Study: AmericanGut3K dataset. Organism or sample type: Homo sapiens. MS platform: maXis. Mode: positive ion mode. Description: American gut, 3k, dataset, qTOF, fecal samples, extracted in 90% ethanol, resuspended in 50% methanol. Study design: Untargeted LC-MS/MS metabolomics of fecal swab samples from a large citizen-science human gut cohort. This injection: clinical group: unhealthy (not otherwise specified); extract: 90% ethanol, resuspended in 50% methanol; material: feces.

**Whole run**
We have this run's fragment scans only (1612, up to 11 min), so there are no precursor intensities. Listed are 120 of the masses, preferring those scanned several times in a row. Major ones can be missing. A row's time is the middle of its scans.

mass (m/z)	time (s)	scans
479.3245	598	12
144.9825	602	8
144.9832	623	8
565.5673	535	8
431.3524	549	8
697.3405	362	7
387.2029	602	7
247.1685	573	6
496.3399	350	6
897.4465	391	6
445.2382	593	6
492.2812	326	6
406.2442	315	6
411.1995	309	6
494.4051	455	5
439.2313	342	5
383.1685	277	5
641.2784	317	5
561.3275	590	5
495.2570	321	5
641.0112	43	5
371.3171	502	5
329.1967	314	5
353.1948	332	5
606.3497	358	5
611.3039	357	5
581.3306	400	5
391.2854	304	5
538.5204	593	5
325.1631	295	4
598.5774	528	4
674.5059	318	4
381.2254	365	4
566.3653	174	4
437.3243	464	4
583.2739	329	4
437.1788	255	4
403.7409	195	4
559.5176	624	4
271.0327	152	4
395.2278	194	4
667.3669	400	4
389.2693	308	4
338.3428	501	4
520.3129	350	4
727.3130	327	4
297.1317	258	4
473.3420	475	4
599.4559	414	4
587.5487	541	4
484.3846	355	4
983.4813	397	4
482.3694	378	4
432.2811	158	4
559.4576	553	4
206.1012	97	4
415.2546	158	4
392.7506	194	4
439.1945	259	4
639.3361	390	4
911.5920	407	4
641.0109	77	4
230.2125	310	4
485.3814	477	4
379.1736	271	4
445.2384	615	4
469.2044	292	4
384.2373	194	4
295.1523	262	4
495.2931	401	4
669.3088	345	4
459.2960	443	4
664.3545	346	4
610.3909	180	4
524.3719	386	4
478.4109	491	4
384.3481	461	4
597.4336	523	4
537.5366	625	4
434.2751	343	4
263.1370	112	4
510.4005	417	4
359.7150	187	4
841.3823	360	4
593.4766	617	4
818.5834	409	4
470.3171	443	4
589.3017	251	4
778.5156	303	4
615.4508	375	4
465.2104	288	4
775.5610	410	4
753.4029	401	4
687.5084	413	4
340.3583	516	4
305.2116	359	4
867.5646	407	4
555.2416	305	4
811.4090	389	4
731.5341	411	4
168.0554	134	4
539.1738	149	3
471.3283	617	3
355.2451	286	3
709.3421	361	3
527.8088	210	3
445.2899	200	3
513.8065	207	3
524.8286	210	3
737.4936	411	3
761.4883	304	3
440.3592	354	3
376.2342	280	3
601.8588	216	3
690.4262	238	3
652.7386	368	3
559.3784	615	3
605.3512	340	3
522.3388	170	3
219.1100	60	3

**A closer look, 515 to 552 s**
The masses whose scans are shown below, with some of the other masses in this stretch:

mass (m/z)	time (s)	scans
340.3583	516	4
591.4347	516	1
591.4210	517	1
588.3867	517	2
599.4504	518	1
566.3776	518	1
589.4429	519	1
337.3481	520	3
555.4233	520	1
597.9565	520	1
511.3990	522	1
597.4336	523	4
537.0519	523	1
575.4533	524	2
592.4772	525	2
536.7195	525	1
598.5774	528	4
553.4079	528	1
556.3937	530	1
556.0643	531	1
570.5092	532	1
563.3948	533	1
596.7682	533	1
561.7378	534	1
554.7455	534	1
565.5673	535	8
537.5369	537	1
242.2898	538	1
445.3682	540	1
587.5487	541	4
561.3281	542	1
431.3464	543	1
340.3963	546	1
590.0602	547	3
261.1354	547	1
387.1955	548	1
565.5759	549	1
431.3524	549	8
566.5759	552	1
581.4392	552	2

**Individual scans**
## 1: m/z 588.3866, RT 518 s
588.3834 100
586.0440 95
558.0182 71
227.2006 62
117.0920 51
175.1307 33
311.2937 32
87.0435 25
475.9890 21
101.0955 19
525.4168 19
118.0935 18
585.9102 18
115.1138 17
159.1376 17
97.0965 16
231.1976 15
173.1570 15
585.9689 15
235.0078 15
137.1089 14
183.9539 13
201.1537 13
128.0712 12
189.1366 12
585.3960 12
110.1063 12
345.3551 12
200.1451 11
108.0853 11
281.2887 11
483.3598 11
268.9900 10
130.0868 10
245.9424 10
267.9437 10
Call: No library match. No formula scored well. By mass alone: 130.0868 C6H12NO2+, 128.0712 C6H10NO2+, 87.0435 C4H7O2+.

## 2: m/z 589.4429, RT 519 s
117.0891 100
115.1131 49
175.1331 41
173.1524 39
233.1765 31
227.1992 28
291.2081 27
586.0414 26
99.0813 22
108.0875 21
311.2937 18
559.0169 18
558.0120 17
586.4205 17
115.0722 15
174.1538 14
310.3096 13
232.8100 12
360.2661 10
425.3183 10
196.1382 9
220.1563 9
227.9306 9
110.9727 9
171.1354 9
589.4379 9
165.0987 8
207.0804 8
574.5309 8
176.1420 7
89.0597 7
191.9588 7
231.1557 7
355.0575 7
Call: Tentative composition C36H61O6+. A better scan would help confirm this.

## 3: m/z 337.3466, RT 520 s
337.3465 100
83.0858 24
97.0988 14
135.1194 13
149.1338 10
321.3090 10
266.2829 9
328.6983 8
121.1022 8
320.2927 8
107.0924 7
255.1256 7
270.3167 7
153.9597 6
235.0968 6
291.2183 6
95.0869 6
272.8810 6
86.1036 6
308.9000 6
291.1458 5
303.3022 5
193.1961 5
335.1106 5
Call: The ion is C23H45O+. A better scan would help confirm this.

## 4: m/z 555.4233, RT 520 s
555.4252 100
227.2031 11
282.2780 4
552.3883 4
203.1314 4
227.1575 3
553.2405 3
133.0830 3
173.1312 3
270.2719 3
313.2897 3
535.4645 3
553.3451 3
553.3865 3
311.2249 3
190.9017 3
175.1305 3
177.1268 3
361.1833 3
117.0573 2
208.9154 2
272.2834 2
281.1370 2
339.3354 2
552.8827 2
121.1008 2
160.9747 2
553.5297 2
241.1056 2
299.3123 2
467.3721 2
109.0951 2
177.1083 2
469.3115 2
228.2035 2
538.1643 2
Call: The ion is C30H60NaO7+. A better scan would help confirm this.

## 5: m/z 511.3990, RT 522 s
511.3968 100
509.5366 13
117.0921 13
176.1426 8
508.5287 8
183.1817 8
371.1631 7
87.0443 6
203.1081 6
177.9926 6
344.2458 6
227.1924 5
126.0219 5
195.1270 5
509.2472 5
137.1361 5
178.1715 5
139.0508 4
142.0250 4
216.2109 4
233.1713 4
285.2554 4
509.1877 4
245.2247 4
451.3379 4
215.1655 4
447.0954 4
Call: Tentative composition C28H56NaO6+. A better scan would help confirm this.

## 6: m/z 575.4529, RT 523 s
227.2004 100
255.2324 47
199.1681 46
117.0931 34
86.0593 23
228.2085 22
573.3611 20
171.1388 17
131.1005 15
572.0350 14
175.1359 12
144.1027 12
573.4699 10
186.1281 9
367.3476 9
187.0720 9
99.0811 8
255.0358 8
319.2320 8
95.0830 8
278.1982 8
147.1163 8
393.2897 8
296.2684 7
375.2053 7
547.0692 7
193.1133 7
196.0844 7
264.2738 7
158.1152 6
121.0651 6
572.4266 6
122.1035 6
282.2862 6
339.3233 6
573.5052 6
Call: The ion is C32H63O8+. A better scan would help confirm this.
Possible structures for C32H62O8 [M+H]+ (probability):
0.10 CCCCCCCCCCCC(=O)OCCOCCOCCOCCOCCOC(=O)CCCCCCCCC
0.90 not listed
Fragment ions:
99.0811 C6H11O+
121.0651 C8H9O+
147.1163 C11H15+
199.1681 C12H23O2+
227.2004 C14H27O2+
255.2324 C16H31O2+
339.3233 C22H43O2+

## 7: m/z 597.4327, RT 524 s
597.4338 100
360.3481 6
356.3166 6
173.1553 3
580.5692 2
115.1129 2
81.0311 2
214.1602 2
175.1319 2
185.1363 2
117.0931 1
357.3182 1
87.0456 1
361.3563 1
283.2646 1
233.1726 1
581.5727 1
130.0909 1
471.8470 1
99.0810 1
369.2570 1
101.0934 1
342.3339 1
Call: Tentative composition C32H62NaO8+. This ion alone may not settle the call.

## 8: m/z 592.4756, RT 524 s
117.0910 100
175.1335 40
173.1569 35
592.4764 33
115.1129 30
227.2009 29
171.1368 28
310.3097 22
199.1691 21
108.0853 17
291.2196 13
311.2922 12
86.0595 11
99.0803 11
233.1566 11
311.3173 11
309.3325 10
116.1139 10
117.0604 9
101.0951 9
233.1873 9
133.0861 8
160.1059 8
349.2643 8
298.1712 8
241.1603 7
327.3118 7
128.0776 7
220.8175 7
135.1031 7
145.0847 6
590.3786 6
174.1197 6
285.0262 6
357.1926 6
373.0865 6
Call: Tentative composition C32H66NO8+. A better scan would help confirm this.
Fragment ions:
99.0803 C6H11O+
101.0951 C6H13O+
117.0910 C6H13O2+
145.0847 C7H13O3+
171.1368 C10H19O2+
175.1335 C9H19O3+
199.1691 C12H23O2+
227.2009 C14H27O2+
291.2196 C18H29NO2+•
310.3097 C20H40NO+
311.2922 C20H39O2+
592.4764 C32H66NO8+ precursor

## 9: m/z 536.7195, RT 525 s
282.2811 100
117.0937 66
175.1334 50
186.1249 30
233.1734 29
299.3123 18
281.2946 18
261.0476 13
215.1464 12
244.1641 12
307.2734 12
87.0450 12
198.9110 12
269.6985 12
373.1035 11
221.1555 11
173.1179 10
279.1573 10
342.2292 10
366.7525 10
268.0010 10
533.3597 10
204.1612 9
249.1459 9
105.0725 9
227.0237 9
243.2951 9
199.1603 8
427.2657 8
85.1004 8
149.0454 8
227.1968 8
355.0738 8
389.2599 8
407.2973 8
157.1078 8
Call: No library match. No formula scored well. By mass alone: 157.1078 C6H13N4O+, 85.1004 C6H13+.

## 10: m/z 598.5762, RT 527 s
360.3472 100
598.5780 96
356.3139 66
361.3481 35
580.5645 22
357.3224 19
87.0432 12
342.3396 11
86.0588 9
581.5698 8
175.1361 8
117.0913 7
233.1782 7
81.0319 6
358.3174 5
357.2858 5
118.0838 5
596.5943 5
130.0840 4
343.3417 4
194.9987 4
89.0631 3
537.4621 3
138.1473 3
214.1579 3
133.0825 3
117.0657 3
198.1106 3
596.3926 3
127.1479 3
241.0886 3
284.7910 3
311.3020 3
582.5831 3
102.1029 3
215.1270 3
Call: Ion C37H76NO4+, likely [M+H]+ of C37H75NO4; structure open.
Possible structures for C37H75NO4 [M+H]+ (probability):
0.39 CCCCCCCCCCCCCCCCOCC(O)CN(CCO)C(=O)CCCCCCCCCCCCCCC
0.61 not listed
Fragment ions:
87.0432 C4H7O2+
117.0913 C6H13O2+
356.3139 C21H42NO3+
360.3472 C21H46NO3+
580.5645 C37H74NO3+ (loss of H2O)
598.5780 C37H76NO4+ precursor

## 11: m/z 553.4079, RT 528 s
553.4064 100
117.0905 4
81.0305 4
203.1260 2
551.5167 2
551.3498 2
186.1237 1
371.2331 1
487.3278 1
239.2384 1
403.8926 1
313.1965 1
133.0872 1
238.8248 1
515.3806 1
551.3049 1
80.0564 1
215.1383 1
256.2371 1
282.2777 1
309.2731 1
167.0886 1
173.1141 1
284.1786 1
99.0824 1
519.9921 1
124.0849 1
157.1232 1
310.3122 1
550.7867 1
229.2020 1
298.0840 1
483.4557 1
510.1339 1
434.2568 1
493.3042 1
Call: Tentative composition C30H58NaO7+. This ion alone may not settle the call.

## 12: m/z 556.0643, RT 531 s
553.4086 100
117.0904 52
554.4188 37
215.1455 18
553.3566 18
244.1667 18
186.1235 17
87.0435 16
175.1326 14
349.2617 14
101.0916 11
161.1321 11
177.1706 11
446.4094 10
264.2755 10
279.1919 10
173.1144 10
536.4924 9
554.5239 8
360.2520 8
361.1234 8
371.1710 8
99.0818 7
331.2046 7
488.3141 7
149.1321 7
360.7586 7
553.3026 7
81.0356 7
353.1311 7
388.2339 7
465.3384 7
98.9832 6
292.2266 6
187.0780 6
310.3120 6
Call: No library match. No formula scored well. By mass alone: 161.1321 C12H17+, 149.1321 C11H17+, 87.0435 C4H7O2+.

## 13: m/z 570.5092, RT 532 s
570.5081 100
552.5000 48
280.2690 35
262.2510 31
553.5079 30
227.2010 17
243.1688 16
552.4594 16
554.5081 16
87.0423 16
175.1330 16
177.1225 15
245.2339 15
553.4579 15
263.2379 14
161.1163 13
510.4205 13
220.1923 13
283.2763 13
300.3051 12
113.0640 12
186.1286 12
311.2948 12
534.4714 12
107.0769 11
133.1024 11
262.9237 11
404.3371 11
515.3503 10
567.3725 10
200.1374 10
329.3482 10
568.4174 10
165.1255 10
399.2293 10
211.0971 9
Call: Tentative composition C34H68NO5+.

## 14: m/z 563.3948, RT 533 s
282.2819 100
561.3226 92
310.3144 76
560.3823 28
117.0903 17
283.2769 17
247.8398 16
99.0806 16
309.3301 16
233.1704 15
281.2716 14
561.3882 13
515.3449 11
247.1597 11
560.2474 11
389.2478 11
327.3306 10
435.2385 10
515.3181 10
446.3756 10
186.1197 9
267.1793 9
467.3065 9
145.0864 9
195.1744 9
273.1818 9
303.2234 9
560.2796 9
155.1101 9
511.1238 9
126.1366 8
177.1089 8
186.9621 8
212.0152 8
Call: Tentative composition C33H55O7+. A better scan would help confirm this. Some main peaks are unassigned, so the spectrum may be mixed.

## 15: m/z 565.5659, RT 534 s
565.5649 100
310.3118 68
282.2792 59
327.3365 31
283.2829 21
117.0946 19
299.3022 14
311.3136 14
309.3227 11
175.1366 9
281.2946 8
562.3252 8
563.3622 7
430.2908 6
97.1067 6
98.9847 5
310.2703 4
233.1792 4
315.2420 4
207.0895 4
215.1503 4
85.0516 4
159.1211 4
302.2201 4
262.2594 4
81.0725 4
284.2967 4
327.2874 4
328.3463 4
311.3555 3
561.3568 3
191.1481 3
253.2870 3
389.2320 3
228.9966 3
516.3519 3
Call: Ion C36H73N2O2+, likely [M+H]+ of C36H72N2O2; structure open. A better scan would help confirm this.
Possible structures for C36H72N2O2 [M+H]+ (probability):
0.22 N-[2-(hexadecanoylamino)ethyl]octadecanamide, CCCCCCCCCCCCCCCCCC(=O)NCCNC(=O)CCCCCCCCCCCCCCC
0.08 N-[4-(hexadecanoylamino)butyl]hexadecanamide, CCCCCCCCCCCCCCCC(=O)NCCCCNC(=O)CCCCCCCCCCCCCCC
0.70 not listed
Fragment ions:
253.2870 C18H37+
281.2946 C18H37N2+
282.2792 C18H36NO+
310.3118 C20H40NO+
327.3365 C20H43N2O+
565.5649 C36H73N2O2+ precursor

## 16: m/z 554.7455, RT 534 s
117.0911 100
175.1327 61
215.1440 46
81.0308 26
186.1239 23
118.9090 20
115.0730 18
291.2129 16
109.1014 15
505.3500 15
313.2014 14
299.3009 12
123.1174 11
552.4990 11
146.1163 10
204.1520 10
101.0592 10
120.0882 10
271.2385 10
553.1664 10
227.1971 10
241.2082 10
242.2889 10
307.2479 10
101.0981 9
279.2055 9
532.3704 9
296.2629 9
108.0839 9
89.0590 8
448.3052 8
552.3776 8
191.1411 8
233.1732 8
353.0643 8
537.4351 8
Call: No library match. No formula scored well. By mass alone: 123.1174 C9H15+, 117.0911 C6H13O2+, 109.1014 C8H13+, 89.0590 C4H9O2+.

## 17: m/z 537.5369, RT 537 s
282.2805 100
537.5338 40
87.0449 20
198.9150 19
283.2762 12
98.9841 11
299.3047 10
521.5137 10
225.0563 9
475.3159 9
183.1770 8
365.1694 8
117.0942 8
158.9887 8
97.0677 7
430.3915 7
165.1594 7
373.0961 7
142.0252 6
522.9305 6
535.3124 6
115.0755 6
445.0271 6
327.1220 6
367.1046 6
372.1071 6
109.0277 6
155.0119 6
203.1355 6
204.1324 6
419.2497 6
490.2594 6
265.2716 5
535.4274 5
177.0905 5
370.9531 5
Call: Tentative composition C34H69N2O2+.

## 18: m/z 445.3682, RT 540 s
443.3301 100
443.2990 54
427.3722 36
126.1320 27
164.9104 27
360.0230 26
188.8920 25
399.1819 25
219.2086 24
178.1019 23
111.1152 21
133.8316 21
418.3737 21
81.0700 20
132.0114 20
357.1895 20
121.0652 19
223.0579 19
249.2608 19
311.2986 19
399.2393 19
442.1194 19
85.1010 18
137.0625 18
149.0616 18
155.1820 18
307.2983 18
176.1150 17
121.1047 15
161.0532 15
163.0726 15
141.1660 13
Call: The ion is C29H49O3+. A better scan would help confirm this. Some main peaks are unassigned, so the spectrum may be mixed.

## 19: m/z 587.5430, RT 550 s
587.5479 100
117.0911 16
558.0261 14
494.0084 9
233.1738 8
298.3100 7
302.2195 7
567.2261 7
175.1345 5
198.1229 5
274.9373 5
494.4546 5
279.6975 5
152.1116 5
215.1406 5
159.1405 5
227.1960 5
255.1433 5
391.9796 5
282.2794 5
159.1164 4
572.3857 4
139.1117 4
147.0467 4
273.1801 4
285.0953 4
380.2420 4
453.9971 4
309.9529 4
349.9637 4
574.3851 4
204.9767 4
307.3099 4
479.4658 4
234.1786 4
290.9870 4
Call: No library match. No formula scored well. By mass alone: 159.1164 C12H15+, 139.1117 C9H15O+, 117.0911 C6H13O2+.

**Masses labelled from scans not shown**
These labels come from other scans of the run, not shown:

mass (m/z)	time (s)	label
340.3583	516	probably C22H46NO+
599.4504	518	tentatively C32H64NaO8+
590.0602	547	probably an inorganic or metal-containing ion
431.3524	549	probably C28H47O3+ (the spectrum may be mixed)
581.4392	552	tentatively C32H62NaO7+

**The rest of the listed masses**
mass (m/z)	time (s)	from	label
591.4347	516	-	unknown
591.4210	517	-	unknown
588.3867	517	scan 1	unknown
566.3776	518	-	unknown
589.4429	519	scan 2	tentatively C36H61O6+
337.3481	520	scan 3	probably C23H45O+
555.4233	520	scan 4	probably C30H60NaO7+
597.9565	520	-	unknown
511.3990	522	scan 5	tentatively C28H56NaO6+
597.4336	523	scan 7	tentatively C32H62NaO8+
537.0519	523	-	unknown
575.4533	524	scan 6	probably C32H63O8+
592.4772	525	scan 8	tentatively C32H66NO8+
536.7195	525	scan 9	unknown
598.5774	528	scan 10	probably C37H75NO4 [M+H]+
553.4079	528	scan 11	tentatively C30H58NaO7+
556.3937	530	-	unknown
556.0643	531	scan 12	unknown
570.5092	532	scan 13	tentatively C34H68NO5+
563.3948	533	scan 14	tentatively C33H55O7+ (the spectrum may be mixed)
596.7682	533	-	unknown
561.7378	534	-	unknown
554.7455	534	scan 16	unknown
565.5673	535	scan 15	probably C36H72N2O2 [M+H]+
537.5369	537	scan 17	tentatively C34H69N2O2+
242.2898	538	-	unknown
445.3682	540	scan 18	probably C29H49O3+ (the spectrum may be mixed)
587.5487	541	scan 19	unknown
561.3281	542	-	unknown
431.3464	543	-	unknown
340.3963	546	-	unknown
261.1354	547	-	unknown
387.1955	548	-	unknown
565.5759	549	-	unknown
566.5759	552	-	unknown